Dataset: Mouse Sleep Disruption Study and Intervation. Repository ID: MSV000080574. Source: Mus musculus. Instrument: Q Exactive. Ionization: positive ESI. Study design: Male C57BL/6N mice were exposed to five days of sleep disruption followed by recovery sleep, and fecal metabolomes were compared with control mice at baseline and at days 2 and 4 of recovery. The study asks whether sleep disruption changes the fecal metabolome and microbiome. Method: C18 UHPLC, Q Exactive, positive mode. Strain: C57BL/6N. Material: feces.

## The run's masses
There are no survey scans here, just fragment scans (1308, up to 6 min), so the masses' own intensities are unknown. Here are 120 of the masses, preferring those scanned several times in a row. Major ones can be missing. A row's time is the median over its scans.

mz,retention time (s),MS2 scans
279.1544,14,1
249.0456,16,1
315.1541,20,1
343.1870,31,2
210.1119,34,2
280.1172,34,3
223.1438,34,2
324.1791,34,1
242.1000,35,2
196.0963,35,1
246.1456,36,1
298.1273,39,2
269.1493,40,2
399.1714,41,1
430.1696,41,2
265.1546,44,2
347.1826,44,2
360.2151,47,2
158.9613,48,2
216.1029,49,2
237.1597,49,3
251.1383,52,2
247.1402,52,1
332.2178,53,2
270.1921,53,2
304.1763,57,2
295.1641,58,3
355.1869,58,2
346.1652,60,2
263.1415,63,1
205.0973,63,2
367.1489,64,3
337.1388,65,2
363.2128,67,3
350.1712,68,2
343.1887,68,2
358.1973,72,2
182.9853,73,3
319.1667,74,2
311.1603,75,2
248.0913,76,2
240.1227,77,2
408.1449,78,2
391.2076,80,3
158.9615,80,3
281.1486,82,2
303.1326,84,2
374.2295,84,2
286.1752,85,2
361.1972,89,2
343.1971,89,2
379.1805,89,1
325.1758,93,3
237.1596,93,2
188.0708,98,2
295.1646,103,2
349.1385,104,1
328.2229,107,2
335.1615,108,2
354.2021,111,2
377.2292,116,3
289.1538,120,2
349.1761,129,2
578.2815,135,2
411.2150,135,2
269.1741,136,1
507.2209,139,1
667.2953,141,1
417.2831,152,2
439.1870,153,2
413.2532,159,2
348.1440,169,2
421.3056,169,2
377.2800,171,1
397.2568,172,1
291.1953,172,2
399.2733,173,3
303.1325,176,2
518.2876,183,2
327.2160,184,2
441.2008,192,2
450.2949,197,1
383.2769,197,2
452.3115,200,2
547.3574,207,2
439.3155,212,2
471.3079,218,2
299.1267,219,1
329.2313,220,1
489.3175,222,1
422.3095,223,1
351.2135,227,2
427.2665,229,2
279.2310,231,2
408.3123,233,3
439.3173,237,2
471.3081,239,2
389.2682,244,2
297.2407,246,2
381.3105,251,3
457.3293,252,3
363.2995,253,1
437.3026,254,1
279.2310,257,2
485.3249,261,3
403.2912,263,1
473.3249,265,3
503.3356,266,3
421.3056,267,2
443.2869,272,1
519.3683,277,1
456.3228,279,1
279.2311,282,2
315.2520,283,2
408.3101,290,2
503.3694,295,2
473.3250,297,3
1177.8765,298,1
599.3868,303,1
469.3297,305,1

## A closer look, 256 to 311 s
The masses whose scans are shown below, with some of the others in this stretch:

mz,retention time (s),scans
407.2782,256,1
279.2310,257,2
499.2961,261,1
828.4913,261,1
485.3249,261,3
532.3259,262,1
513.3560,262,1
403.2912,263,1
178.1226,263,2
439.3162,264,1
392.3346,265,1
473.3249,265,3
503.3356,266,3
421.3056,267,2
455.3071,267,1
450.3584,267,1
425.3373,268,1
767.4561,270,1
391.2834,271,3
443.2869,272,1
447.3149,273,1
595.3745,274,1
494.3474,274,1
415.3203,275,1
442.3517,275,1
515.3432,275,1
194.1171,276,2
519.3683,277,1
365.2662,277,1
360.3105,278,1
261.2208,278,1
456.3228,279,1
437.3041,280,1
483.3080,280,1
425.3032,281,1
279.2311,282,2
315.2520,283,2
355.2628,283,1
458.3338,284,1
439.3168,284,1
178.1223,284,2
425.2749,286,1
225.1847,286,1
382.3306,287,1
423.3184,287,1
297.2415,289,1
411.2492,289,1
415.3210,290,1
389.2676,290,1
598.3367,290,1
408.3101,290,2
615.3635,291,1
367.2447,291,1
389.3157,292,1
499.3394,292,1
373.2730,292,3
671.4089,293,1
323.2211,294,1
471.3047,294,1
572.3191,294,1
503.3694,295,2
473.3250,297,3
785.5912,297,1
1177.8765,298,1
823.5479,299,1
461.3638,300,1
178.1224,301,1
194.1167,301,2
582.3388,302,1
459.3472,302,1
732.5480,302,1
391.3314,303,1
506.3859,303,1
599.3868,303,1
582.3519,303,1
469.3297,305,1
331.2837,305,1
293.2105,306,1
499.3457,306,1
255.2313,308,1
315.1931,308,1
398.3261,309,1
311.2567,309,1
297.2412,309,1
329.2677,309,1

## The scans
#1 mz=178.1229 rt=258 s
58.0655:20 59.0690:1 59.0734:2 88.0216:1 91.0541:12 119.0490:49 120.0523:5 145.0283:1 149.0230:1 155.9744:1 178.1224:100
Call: Ion formula C11H16NO+; adduct and structure open. Likely class: Benzene and substituted derivatives.
Fragment ions: 58.0655 C3H8N+; 91.0541 C7H7+ loss of C4H9NO; 119.0490 C8H7O+ loss of C3H9N; 178.1224 C11H16NO+ (precursor)
Structure candidates for C11H16NO [M]+, most likely first: (3-formylphenyl)methyl-trimethylazanium, C[N+](C)(C)Cc1cccc(C=O)c1, p=34%; (2-formylphenyl)methyl-trimethylazanium, C[N+](C)(C)Cc1ccccc1C=O, p=27%; trimethyl(phenacyl)azanium, C[N+](C)(C)CC(=O)c1ccccc1, p=16%; (4-formylphenyl)methyl-trimethylazanium, C[N+](C)(C)Cc1ccc(C=O)cc1, p=4%; not listed, p=19%

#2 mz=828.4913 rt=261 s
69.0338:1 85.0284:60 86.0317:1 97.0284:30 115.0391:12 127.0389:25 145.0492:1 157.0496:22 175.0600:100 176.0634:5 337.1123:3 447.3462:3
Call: Small ions: 115.0391 C5H7O3+, 85.0284 C4H5O2+. No formula scored well. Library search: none.

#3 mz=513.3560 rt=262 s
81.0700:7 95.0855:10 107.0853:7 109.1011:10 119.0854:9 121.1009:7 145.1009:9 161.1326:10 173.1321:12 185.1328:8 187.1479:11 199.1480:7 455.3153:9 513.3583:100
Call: Ion formula C32H49O5+; adduct and structure open.
Fragment ions: 81.0700 C6H9+; 95.0855 C7H11+; 107.0853 C8H11+; 109.1011 C8H13+; 119.0854 C9H11+; 121.1009 C9H13+; 145.1009 C11H13+; 161.1326 C12H17+; 173.1321 C13H17+; 185.1328 C14H17+; 187.1479 C14H19+; 199.1480 C15H19+; 455.3153 C29H43O4+ loss of C3H6O; 513.3583 C32H49O5+ (precursor)

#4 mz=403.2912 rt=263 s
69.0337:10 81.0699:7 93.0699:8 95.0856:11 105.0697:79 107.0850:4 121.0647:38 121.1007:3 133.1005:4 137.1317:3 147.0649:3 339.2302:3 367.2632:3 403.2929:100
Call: Ion formula C22H40N2NaO3+; adduct and structure open. This ion alone may not settle the call.
Fragment ions: 69.0337 C4H5O+; 81.0699 C6H9+; 93.0699 C7H9+; 95.0856 C7H11+; 105.0697 C8H9+; 107.0850 C8H11+; 121.0647 C8H9O+; 121.1007 C9H13+; 133.1005 C10H13+; 403.2929 C22H40N2NaO3+ (precursor)

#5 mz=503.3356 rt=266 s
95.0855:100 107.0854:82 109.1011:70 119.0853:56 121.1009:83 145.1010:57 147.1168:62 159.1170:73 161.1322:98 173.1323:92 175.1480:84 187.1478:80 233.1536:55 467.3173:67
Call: Tentative: ilexgeninA (C30H46O6, [M+H]+), CC1CCC2(C(=O)O)CCC3(C)C(=CCC4C5(C)CCC(O)C(C)(C(=O)O)C5CCC43C)C2C1(C)O, or a close isomer. Compound class: Lipids and lipid-like molecules > Prenol lipids.
Fragment ions: 95.0855 C7H11+; 107.0854 C8H11+; 109.1011 C8H13+; 119.0853 C9H11+; 121.1009 C9H13+; 145.1010 C11H13+; 147.1168 C11H15+; 159.1170 C12H15+; 161.1322 C12H17+; 173.1323 C13H17+; 175.1480 C13H19+; 187.1478 C14H19+; 467.3173 C30H43O4+ loss of 2 H2O

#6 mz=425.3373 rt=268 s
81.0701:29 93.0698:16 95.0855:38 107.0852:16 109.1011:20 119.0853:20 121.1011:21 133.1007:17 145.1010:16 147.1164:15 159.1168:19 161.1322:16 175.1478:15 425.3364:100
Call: Best formula C24H44N2O4 as [M+H]+; not identified further.
Fragment ions: 81.0701 C6H9+; 93.0698 C7H9+; 95.0855 C7H11+; 107.0852 C8H11+; 109.1011 C8H13+; 119.0853 C9H11+; 121.1011 C9H13+; 133.1007 C10H13+; 145.1010 C11H13+; 147.1164 C11H15+; 159.1168 C12H15+; 161.1322 C12H17+; 175.1478 C13H19+; 425.3364 C24H45N2O4+ (precursor)

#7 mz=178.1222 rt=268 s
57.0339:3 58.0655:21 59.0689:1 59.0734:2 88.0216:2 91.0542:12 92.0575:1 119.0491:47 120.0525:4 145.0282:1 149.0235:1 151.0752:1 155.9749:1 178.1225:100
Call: Ion formula C11H16NO+; adduct and structure open. Likely class: Benzene and substituted derivatives.
Fragment ions: 57.0339 C3H5O+; 58.0655 C3H8N+; 91.0542 C7H7+ loss of C4H9NO; 119.0491 C8H7O+ loss of C3H9N; 178.1225 C11H16NO+ (precursor)
Structure candidates for C11H16NO [M]+, most likely first: (3-formylphenyl)methyl-trimethylazanium, C[N+](C)(C)Cc1cccc(C=O)c1, p=34%; (2-formylphenyl)methyl-trimethylazanium, C[N+](C)(C)Cc1ccccc1C=O, p=27%; trimethyl(phenacyl)azanium, C[N+](C)(C)CC(=O)c1ccccc1, p=16%; (4-formylphenyl)methyl-trimethylazanium, C[N+](C)(C)Cc1ccc(C=O)cc1, p=4%; not listed, p=19%

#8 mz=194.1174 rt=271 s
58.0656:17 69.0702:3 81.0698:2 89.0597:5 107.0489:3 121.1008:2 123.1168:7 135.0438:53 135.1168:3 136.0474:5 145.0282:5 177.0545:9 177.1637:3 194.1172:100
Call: Ion formula C11H16NO2+; adduct and structure open.
Fragment ions: 58.0656 C3H8N+; 69.0702 C5H9+; 81.0698 C6H9+; 107.0489 C7H7O+ loss of C4H9NO; 121.1008 C9H13+ loss of C2H3NO2; 123.1168 C9H15+ loss of C2HNO2; 135.0438 C8H7O2+ loss of C3H9N; 135.1168 C10H15+ loss of CHNO2; 194.1172 C11H16NO2+ (precursor)
Structure candidates for C11H16NO2 [M]+, most likely first: (4-carboxyphenyl)methyl-trimethylazanium, C[N+](C)(C)Cc1ccc(C(=O)O)cc1, p=15%; not listed, p=85%

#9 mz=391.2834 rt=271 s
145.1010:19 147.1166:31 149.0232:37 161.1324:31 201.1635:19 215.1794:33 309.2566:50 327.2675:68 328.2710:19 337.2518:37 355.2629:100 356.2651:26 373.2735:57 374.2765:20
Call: [M+H]+, C24H38O4, CC(CCC(=O)O)C1CCC2C3CCC4CC(O)CCC4(C)C3CC(=O)C12C, 12-Ketolithocholic acid [level 2] A positional isomer or stereoisomer could give the same spectrum. (Steroids and steroid derivatives).
Fragment ions: 145.1010 C11H13+; 147.1166 C11H15+; 161.1324 C12H17+; 201.1635 C15H21+; 215.1794 C16H23+; 309.2566 C23H33+; 327.2675 C23H35O+ loss of CH2O2 + H2O; 337.2518 C24H33O+ loss of 3 H2O; 355.2629 C24H35O2+ loss of 2 H2O; 373.2735 C24H37O3+ loss of H2O

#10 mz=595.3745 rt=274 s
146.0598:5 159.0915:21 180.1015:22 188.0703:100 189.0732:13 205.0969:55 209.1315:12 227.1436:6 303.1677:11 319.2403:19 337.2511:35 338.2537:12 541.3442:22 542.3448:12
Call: Formula C35H50N2O6, ion [M+H]+. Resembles Trp-CA (C1(O)CC2C(C(O)CC3CC(O)CCC32C)C2CCC(C(C)CCC(=O)NC(Cc3c[nH]c4ccccc34)C(=O)O)C12C) but not peak for peak; possibly an isomer. Alternative with the same formula: Trp-bMCA (CC(CCC(=O)NC(Cc1c[nH]c2ccccc12)C(=O)O)C1CCC2C3C(O)C(O)C4CC(O)CCC4(C)C3CCC12C).
Fragment ions: 146.0598 C9H8NO+; 159.0915 C10H11N2+; 188.0703 C11H10NO2+; 205.0969 C11H13N2O2+; 209.1315 C16H17+; 227.1436 C16H19O+; 319.2403 C24H31+; 337.2511 C24H33O+; 541.3442 C35H45N2O3+ loss of 3 H2O; 542.3448 C32H48NO6+ loss of C3H3N

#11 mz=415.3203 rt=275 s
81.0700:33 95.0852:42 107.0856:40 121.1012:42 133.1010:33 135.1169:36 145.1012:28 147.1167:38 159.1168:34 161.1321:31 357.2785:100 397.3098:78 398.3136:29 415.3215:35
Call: Level 3: related to the [M+H]+ ion of zymosterone, CC(C)=CCCC(C)C1CCC2C3=C(CCC21C)C1(C)CCC(=O)CC1CC3, with +O2 (+31.9898 Da). Formula C27H42O3, [M+H]+. The formula is firmer than the structure.
Fragment ions: 81.0700 C6H9+; 95.0852 C7H11+; 107.0856 C8H11+; 121.1012 C9H13+; 133.1010 C10H13+; 135.1169 C10H15+; 145.1012 C11H13+; 147.1167 C11H15+; 159.1168 C12H15+; 161.1321 C12H17+; 357.2785 C24H37O2+ loss of C3H6O; 397.3098 C27H41O2+ loss of H2O; 415.3215 C27H43O3+ (precursor)

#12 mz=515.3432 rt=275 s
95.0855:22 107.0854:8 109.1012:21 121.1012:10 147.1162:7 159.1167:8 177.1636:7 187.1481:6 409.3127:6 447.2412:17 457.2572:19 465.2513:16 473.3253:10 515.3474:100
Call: Small ions: 159.1167 C12H15+, 147.1162 C11H15+, 121.1012 C9H13+, 109.1012 C8H13+, 107.0854 C8H11+, 95.0855 C7H11+. No formula scored well. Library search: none.

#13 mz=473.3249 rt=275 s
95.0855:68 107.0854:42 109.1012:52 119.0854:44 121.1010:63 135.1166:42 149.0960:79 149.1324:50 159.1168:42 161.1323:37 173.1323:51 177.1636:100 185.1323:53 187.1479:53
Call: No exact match. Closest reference: Platanic acid, CC(=O)C1CCC2(C(=O)O)CCC3(C)C(CCC4C5(C)CCC(O)C(C)(C)C5CCC43C)C12 ([M+H]+ 459.3469), shifted by +13.9793 (+O -H2). So [M+H]+ of C29H44O5. Probably CH2 oxidized to a carbonyl; the site is not known. Treat the relationship as a lead only.
Fragment ions: 95.0855 C7H11+; 107.0854 C8H11+; 109.1012 C8H13+; 119.0854 C9H11+; 121.1010 C9H13+; 135.1166 C10H15+; 149.0960 C10H13O+; 149.1324 C11H17+; 159.1168 C12H15+; 161.1323 C12H17+; 173.1323 C13H17+; 177.1636 C13H21+; 185.1323 C14H17+; 187.1479 C14H19+

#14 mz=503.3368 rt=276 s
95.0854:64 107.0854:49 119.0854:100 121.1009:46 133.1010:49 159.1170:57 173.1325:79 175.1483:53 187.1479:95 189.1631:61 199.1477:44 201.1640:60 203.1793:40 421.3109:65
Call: Likely formula C30H46O6 ([M+H]+, ion C30H47O6+). Likely class: Prenol lipids.
Fragment ions: 95.0854 C7H11+; 107.0854 C8H11+; 119.0854 C9H11+; 121.1009 C9H13+; 133.1010 C10H13+; 159.1170 C12H15+; 173.1325 C13H17+; 175.1483 C13H19+; 187.1479 C14H19+; 189.1631 C14H21+; 199.1477 C15H19+; 201.1640 C15H21+; 203.1793 C15H23+; 421.3109 C29H41O2+

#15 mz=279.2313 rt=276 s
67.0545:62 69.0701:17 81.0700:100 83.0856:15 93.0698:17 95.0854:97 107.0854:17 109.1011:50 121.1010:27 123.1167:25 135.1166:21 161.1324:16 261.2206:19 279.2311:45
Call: Ion formula C18H31O2+; adduct and structure open. Likely class: Fatty Acyls.
Fragment ions: 67.0545 C5H7+; 69.0701 C5H9+; 81.0700 C6H9+; 83.0856 C6H11+; 93.0698 C7H9+; 95.0854 C7H11+; 107.0854 C8H11+; 109.1011 C8H13+; 121.1010 C9H13+; 123.1167 C9H15+; 135.1166 C10H15+; 161.1324 C12H17+; 261.2206 C18H29O+ loss of H2O; 279.2311 C18H31O2+ (precursor)

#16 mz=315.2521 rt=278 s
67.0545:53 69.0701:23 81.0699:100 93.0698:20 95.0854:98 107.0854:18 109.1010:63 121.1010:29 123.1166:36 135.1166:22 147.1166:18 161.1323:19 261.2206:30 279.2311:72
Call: Likely formula C18H34O4 ([M+H]+, ion C18H35O4+).
Fragment ions: 67.0545 C5H7+; 69.0701 C5H9+; 81.0699 C6H9+; 93.0698 C7H9+; 95.0854 C7H11+; 107.0854 C8H11+; 109.1010 C8H13+; 121.1010 C9H13+; 123.1166 C9H15+; 135.1166 C10H15+; 147.1166 C11H15+; 161.1323 C12H17+; 261.2206 C18H29O+ loss of 3 H2O; 279.2311 C18H31O2+ loss of 2 H2O
Structure candidates for C18H34O4 [M+H]+, most likely first: 18-hydroxy-(9,10)-epoxy-octadecanoate, O=C(O)CCCCCCCC1OC1CCCCCCCCO, p=10%; not listed, p=90%

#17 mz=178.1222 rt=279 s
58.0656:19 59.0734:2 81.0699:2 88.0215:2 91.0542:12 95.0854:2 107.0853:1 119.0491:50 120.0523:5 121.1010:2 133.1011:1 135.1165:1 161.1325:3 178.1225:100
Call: Ion formula C11H16NO+; adduct and structure open. Likely class: Benzene and substituted derivatives.
Fragment ions: 58.0656 C3H8N+; 81.0699 C6H9+ loss of C5H7NO; 91.0542 C7H7+ loss of C4H9NO; 95.0854 C7H11+ loss of C4H5NO; 119.0491 C8H7O+ loss of C3H9N; 178.1225 C11H16NO+ (precursor)
Structure candidates for C11H16NO [M]+, most likely first: (3-formylphenyl)methyl-trimethylazanium, C[N+](C)(C)Cc1cccc(C=O)c1, p=34%; (2-formylphenyl)methyl-trimethylazanium, C[N+](C)(C)Cc1ccccc1C=O, p=27%; trimethyl(phenacyl)azanium, C[N+](C)(C)CC(=O)c1ccccc1, p=16%; (4-formylphenyl)methyl-trimethylazanium, C[N+](C)(C)Cc1ccc(C=O)cc1, p=4%; not listed, p=19%

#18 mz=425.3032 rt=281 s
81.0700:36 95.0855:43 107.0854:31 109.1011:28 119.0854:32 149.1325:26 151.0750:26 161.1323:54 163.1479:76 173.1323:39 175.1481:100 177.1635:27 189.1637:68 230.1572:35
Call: Ion formula C28H41O3+; adduct and structure open.
Fragment ions: 81.0700 C6H9+; 95.0855 C7H11+; 107.0854 C8H11+; 109.1011 C8H13+; 119.0854 C9H11+; 149.1325 C11H17+; 151.0750 C9H11O2+; 161.1323 C12H17+; 163.1479 C12H19+; 173.1323 C13H17+; 175.1481 C13H19+; 177.1635 C13H21+; 189.1637 C14H21+

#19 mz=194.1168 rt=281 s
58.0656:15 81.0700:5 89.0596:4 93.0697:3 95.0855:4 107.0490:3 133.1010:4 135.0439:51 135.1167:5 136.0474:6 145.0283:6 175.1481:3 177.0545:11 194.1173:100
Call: Ion formula C11H16NO2+; adduct and structure open.
Fragment ions: 58.0656 C3H8N+; 81.0700 C6H9+; 93.0697 C7H9+; 95.0855 C7H11+ loss of C4H5NO2; 107.0490 C7H7O+ loss of C4H9NO; 133.1010 C10H13+ loss of CH3NO2; 135.0439 C8H7O2+ loss of C3H9N; 135.1167 C10H15+ loss of CHNO2; 194.1173 C11H16NO2+ (precursor)
Structure candidates for C11H16NO2 [M]+, most likely first: (4-carboxyphenyl)methyl-trimethylazanium, C[N+](C)(C)Cc1ccc(C(=O)O)cc1, p=15%; not listed, p=85%

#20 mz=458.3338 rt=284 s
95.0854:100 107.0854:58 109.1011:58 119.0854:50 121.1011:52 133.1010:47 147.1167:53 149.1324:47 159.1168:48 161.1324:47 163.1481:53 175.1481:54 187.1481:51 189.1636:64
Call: Ion formula C29H45O4+; adduct and structure open. The selected precursor is its M+1 isotope peak.

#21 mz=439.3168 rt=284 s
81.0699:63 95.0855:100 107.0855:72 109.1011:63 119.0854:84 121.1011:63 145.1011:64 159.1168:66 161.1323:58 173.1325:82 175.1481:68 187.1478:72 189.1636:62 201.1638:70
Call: Ion formula C29H43O3+; adduct and structure open.
Fragment ions: 81.0699 C6H9+; 95.0855 C7H11+; 107.0855 C8H11+; 109.1011 C8H13+; 119.0854 C9H11+; 121.1011 C9H13+; 145.1011 C11H13+; 159.1168 C12H15+; 161.1323 C12H17+; 173.1325 C13H17+; 175.1481 C13H19+; 187.1478 C14H19+; 189.1636 C14H21+; 201.1638 C15H21+

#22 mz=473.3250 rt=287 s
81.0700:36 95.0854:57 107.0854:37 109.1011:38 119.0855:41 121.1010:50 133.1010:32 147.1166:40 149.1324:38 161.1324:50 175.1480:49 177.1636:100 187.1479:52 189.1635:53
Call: Likely formula C29H44O5 ([M+H]+, ion C29H45O5+).
Fragment ions: 81.0700 C6H9+; 95.0854 C7H11+; 107.0854 C8H11+; 109.1011 C8H13+; 119.0855 C9H11+; 121.1010 C9H13+; 133.1010 C10H13+; 147.1166 C11H15+; 149.1324 C11H17+; 161.1324 C12H17+; 175.1480 C13H19+; 177.1636 C13H21+; 187.1479 C14H19+; 189.1635 C14H21+

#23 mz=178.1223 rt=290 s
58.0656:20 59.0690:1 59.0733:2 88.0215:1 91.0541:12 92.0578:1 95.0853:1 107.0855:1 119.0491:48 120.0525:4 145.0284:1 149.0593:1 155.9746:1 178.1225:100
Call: Ion formula C11H16NO+; adduct and structure open. Likely class: Benzene and substituted derivatives.
Fragment ions: 58.0656 C3H8N+; 91.0541 C7H7+ loss of C4H9NO; 119.0491 C8H7O+ loss of C3H9N; 178.1225 C11H16NO+ (precursor)
Structure candidates for C11H16NO [M]+, most likely first: (3-formylphenyl)methyl-trimethylazanium, C[N+](C)(C)Cc1cccc(C=O)c1, p=34%; (2-formylphenyl)methyl-trimethylazanium, C[N+](C)(C)Cc1ccccc1C=O, p=27%; trimethyl(phenacyl)azanium, C[N+](C)(C)CC(=O)c1ccccc1, p=16%; (4-formylphenyl)methyl-trimethylazanium, C[N+](C)(C)Cc1ccc(C=O)cc1, p=4%; not listed, p=19%

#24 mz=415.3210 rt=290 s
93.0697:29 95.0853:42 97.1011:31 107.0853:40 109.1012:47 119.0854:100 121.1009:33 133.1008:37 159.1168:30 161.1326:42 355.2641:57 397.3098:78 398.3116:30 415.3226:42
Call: Ion formula C27H43O3+; adduct and structure open.
Fragment ions: 93.0697 C7H9+; 95.0853 C7H11+; 97.1011 C7H13+; 107.0853 C8H11+; 109.1012 C8H13+; 119.0854 C9H11+; 121.1009 C9H13+; 133.1008 C10H13+; 159.1168 C12H15+; 161.1326 C12H17+; 355.2641 C24H35O2+ loss of C3H8O; 397.3098 C27H41O2+ loss of H2O; 415.3226 C27H43O3+ (precursor)

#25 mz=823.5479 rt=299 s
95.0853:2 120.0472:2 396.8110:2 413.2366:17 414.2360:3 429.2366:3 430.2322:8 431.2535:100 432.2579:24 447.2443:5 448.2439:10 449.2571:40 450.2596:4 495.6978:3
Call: Ion formula C48H80KO8+; adduct and structure open. This ion alone may not settle the call.
Fragment ions: 431.2535 C24H40KO4+; 447.2443 C31H36K+

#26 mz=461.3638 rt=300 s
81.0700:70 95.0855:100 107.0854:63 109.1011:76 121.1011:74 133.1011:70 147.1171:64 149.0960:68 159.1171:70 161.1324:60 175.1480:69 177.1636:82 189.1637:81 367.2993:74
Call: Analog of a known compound (CC(C(O)C=CC(C)(C)O)C1CCC2(C)C3C(=O)C=C4C(CCC(O)C4(C)C)C3(C)CCC12C); mass difference -12.0000, -C. Formula C29H48O4, [M+H]+. Treat the relationship as a lead only.
Fragment ions: 81.0700 C6H9+; 95.0855 C7H11+; 107.0854 C8H11+; 109.1011 C8H13+; 121.1011 C9H13+; 133.1011 C10H13+; 147.1171 C11H15+; 149.0960 C10H13O+; 159.1171 C12H15+; 161.1324 C12H17+; 175.1480 C13H19+; 177.1636 C13H21+; 189.1637 C14H21+

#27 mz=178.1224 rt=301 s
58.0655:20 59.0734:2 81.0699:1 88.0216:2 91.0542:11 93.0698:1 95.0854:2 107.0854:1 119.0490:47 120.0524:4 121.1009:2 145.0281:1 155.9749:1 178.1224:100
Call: Ion formula C11H16NO+; adduct and structure open. Likely class: Benzene and substituted derivatives.
Fragment ions: 58.0655 C3H8N+; 91.0542 C7H7+ loss of C4H9NO; 119.0490 C8H7O+ loss of C3H9N; 121.1009 C9H13+ loss of C2H3NO; 178.1224 C11H16NO+ (precursor)
Structure candidates for C11H16NO [M]+, most likely first: (3-formylphenyl)methyl-trimethylazanium, C[N+](C)(C)Cc1cccc(C=O)c1, p=34%; (2-formylphenyl)methyl-trimethylazanium, C[N+](C)(C)Cc1ccccc1C=O, p=27%; trimethyl(phenacyl)azanium, C[N+](C)(C)CC(=O)c1ccccc1, p=16%; (4-formylphenyl)methyl-trimethylazanium, C[N+](C)(C)Cc1ccc(C=O)cc1, p=4%; not listed, p=19%

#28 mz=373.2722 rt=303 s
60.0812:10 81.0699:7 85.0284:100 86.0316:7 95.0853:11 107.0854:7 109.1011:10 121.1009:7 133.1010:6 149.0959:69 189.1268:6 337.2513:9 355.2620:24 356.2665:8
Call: Ion formula C24H37O3+; adduct and structure open.
Fragment ions: 81.0699 C6H9+; 85.0284 C4H5O2+; 95.0853 C7H11+; 107.0854 C8H11+; 109.1011 C8H13+; 121.1009 C9H13+; 133.1010 C10H13+; 149.0959 C10H13O+; 189.1268 C13H17O+; 337.2513 C24H33O+ loss of 2 H2O; 355.2620 C24H35O2+ loss of H2O

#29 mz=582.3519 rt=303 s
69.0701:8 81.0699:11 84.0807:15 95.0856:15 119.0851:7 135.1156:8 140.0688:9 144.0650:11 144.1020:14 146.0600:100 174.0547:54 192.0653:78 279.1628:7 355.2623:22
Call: Small ions: 144.1020 C7H14NO2+, 144.0650 C6H10NO3+, 119.0851 C9H11+, 95.0856 C7H11+, 84.0807 C5H10N+, 81.0699 C6H9+, 69.0701 C5H9+. Often a marker: 84.0807 (lysine or pipecolate immonium); isomers are possible. No formula scored well. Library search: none.

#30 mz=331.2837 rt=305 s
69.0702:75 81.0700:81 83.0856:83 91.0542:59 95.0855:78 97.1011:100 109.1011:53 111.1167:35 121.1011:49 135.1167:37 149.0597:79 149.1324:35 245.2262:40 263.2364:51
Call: Likely formula C19H38O4 ([M+H]+, ion C19H39O4+). Likely class: Fatty Acyls.
Fragment ions: 69.0702 C5H9+; 81.0700 C6H9+; 83.0856 C6H11+; 91.0542 C7H7+; 95.0855 C7H11+; 97.1011 C7H13+; 109.1011 C8H13+; 111.1167 C8H15+; 121.1011 C9H13+; 135.1167 C10H15+; 149.1324 C11H17+; 245.2262 C18H29+; 263.2364 C18H31O+
Structure candidates for C19H38O4 [M+H]+, most likely first: methyl 9,18-dihydroxyoctadecanoate, COC(=O)CCCCCCCC(O)CCCCCCCCCO, p=14%; methyl 10,18-dihydroxyoctadecanoate, COC(=O)CCCCCCCCC(O)CCCCCCCCO, p=13%; methyl 9,10-dihydroxyoctadecanoate, CCCCCCCCC(O)C(O)CCCCCCCC(=O)OC, p=4%; not listed, p=69%

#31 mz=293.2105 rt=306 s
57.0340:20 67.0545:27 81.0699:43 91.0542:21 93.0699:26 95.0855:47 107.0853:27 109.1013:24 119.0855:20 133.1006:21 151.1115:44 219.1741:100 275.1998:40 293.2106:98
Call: Ion formula C18H29O3+; adduct and structure open. Likely class: Fatty Acyls.
Fragment ions: 57.0340 C3H5O+; 67.0545 C5H7+; 81.0699 C6H9+; 91.0542 C7H7+; 93.0699 C7H9+; 95.0855 C7H11+; 107.0853 C8H11+; 109.1013 C8H13+; 119.0855 C9H11+; 133.1006 C10H13+; 151.1115 C10H15O+; 219.1741 C15H23O+ loss of C3H6O2; 275.1998 C18H27O2+ loss of H2O; 293.2106 C18H29O3+ (precursor)

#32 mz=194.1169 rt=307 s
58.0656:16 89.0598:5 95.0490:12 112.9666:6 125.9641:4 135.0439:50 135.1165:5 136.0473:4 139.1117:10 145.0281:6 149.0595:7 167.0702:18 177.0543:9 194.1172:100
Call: Ion formula C11H16NO2+; adduct and structure open.
Fragment ions: 58.0656 C3H8N+; 95.0490 C6H7O+ loss of C5H9NO; 135.0439 C8H7O2+ loss of C3H9N; 135.1165 C10H15+ loss of CHNO2; 139.1117 C9H15O+ loss of C2HNO; 149.0595 C9H9O2+ loss of C2H7N; 194.1172 C11H16NO2+ (precursor)

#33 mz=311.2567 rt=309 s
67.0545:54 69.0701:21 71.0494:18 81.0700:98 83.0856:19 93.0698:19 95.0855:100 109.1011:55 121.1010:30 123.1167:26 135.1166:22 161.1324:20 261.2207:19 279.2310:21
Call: Ion formula C19H35O3+; adduct and structure open. Likely class: Fatty Acyls.
Fragment ions: 67.0545 C5H7+; 69.0701 C5H9+; 71.0494 C4H7O+; 81.0700 C6H9+; 83.0856 C6H11+; 93.0698 C7H9+; 95.0855 C7H11+; 109.1011 C8H13+; 121.1010 C9H13+; 123.1167 C9H15+; 135.1166 C10H15+; 161.1324 C12H17+; 261.2207 C18H29O+; 279.2310 C18H31O2+ loss of CH4O

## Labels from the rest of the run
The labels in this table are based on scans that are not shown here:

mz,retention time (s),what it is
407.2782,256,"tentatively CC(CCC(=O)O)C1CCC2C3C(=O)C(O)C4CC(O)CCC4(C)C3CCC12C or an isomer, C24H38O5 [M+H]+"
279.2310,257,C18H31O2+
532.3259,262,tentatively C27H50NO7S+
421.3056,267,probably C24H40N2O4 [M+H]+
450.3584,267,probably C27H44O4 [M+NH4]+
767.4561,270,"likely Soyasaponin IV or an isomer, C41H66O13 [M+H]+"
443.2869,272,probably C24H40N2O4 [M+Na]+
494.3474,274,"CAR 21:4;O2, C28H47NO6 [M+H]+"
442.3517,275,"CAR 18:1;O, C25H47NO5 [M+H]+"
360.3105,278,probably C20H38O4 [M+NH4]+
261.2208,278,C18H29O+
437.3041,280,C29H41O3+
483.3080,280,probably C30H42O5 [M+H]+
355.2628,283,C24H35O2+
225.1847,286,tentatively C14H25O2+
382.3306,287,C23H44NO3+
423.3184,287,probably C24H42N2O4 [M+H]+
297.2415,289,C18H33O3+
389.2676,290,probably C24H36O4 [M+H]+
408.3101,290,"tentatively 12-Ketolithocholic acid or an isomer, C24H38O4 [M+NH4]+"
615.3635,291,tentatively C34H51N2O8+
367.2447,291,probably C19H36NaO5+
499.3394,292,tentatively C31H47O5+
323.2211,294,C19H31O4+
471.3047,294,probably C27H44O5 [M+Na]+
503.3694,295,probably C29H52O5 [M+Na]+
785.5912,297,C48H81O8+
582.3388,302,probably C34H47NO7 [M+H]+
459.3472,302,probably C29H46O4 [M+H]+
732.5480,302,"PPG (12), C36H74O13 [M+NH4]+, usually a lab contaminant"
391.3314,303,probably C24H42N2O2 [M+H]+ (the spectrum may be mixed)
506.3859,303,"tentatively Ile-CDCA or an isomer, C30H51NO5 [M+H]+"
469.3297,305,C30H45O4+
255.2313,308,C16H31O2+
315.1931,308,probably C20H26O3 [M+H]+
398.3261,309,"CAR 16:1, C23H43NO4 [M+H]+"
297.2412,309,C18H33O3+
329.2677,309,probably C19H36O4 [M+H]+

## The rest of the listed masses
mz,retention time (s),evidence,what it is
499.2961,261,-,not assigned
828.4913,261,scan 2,not assigned
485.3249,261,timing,probably [M+H-H2O]+ of the molecule that gives 503.3356 (tentatively ilexgeninA or an isomer)
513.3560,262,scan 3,C32H49O5+
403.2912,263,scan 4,probably C22H40N2NaO3+
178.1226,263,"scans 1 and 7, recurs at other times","C11H16NO+ (perhaps background, or a peak's tail)"
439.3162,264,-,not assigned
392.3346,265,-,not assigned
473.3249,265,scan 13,probably C29H44O5 [M+H]+
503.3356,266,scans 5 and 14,"tentatively ilexgeninA or an isomer, C30H46O6 [M+H]+"
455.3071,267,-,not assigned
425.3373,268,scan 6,probably C24H44N2O4 [M+H]+
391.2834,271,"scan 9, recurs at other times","putatively 12-Ketolithocholic acid, C24H38O4 [M+H]+ (perhaps background, or a peak's tail)"
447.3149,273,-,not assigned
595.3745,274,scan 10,"tentatively Trp-CA or an isomer, C35H50N2O6 [M+H]+"
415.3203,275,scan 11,probably C27H42O3 [M+H]+
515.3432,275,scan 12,not assigned
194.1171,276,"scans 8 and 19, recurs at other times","C11H16NO2+ (perhaps background, or a peak's tail)"
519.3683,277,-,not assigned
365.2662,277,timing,probably [M+Na]+ of the molecule that gives 360.3105 (C20H38O4)
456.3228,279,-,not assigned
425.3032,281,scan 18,C28H41O3+
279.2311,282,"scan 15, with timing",probably [M+H-2H2O]+ of the molecule that gives 315.2520 (C18H34O4)
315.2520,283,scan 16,probably C18H34O4 [M+H]+
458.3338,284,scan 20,perhaps an isotope peak of C29H45O4+
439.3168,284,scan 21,C29H43O3+
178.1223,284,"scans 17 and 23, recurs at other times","C11H16NO+ (perhaps background, or a peak's tail)"
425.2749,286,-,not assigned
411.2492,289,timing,probably [M+Na]+ of the molecule that gives 389.2676 (C24H36O4)
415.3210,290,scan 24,C27H43O3+
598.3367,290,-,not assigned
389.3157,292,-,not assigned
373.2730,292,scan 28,C24H37O3+
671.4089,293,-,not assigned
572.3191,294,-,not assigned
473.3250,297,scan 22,probably C29H44O5 [M+H]+
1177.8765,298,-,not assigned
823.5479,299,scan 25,probably C48H80KO8+
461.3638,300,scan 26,probably C29H48O4 [M+H]+
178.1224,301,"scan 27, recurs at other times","C11H16NO+ (perhaps background, or a peak's tail)"
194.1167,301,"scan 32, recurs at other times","C11H16NO2+ (perhaps background, or a peak's tail)"
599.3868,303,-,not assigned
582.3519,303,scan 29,not assigned
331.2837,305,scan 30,probably C19H38O4 [M+H]+
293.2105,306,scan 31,C18H29O3+
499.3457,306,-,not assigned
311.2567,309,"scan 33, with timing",probably [M+H-H2O]+ of the molecule that gives 329.2677 (C19H36O4)

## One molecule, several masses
- At 266 s, 2 masses probably come from one molecule, tentatively ilexgeninA or an isomer (C30H46O6): 503.3356 [M+H]+ and 485.3249 [M+H-H2O]+.
- At 278 s, 2 masses probably come from one molecule, C20H38O4: 360.3105 [M+NH4]+ and 365.2662 [M+Na]+.
- At 283 s, 2 masses probably come from one molecule, C18H34O4: 315.2520 [M+H]+ and 279.2311 [M+H-2H2O]+.
- At 290 s, 2 masses probably come from one molecule, C24H36O4: 389.2676 [M+H]+ and 411.2492 [M+Na]+.
- At 309 s, 2 masses probably come from one molecule, C19H36O4: 329.2677 [M+H]+ and 311.2567 [M+H-H2O]+.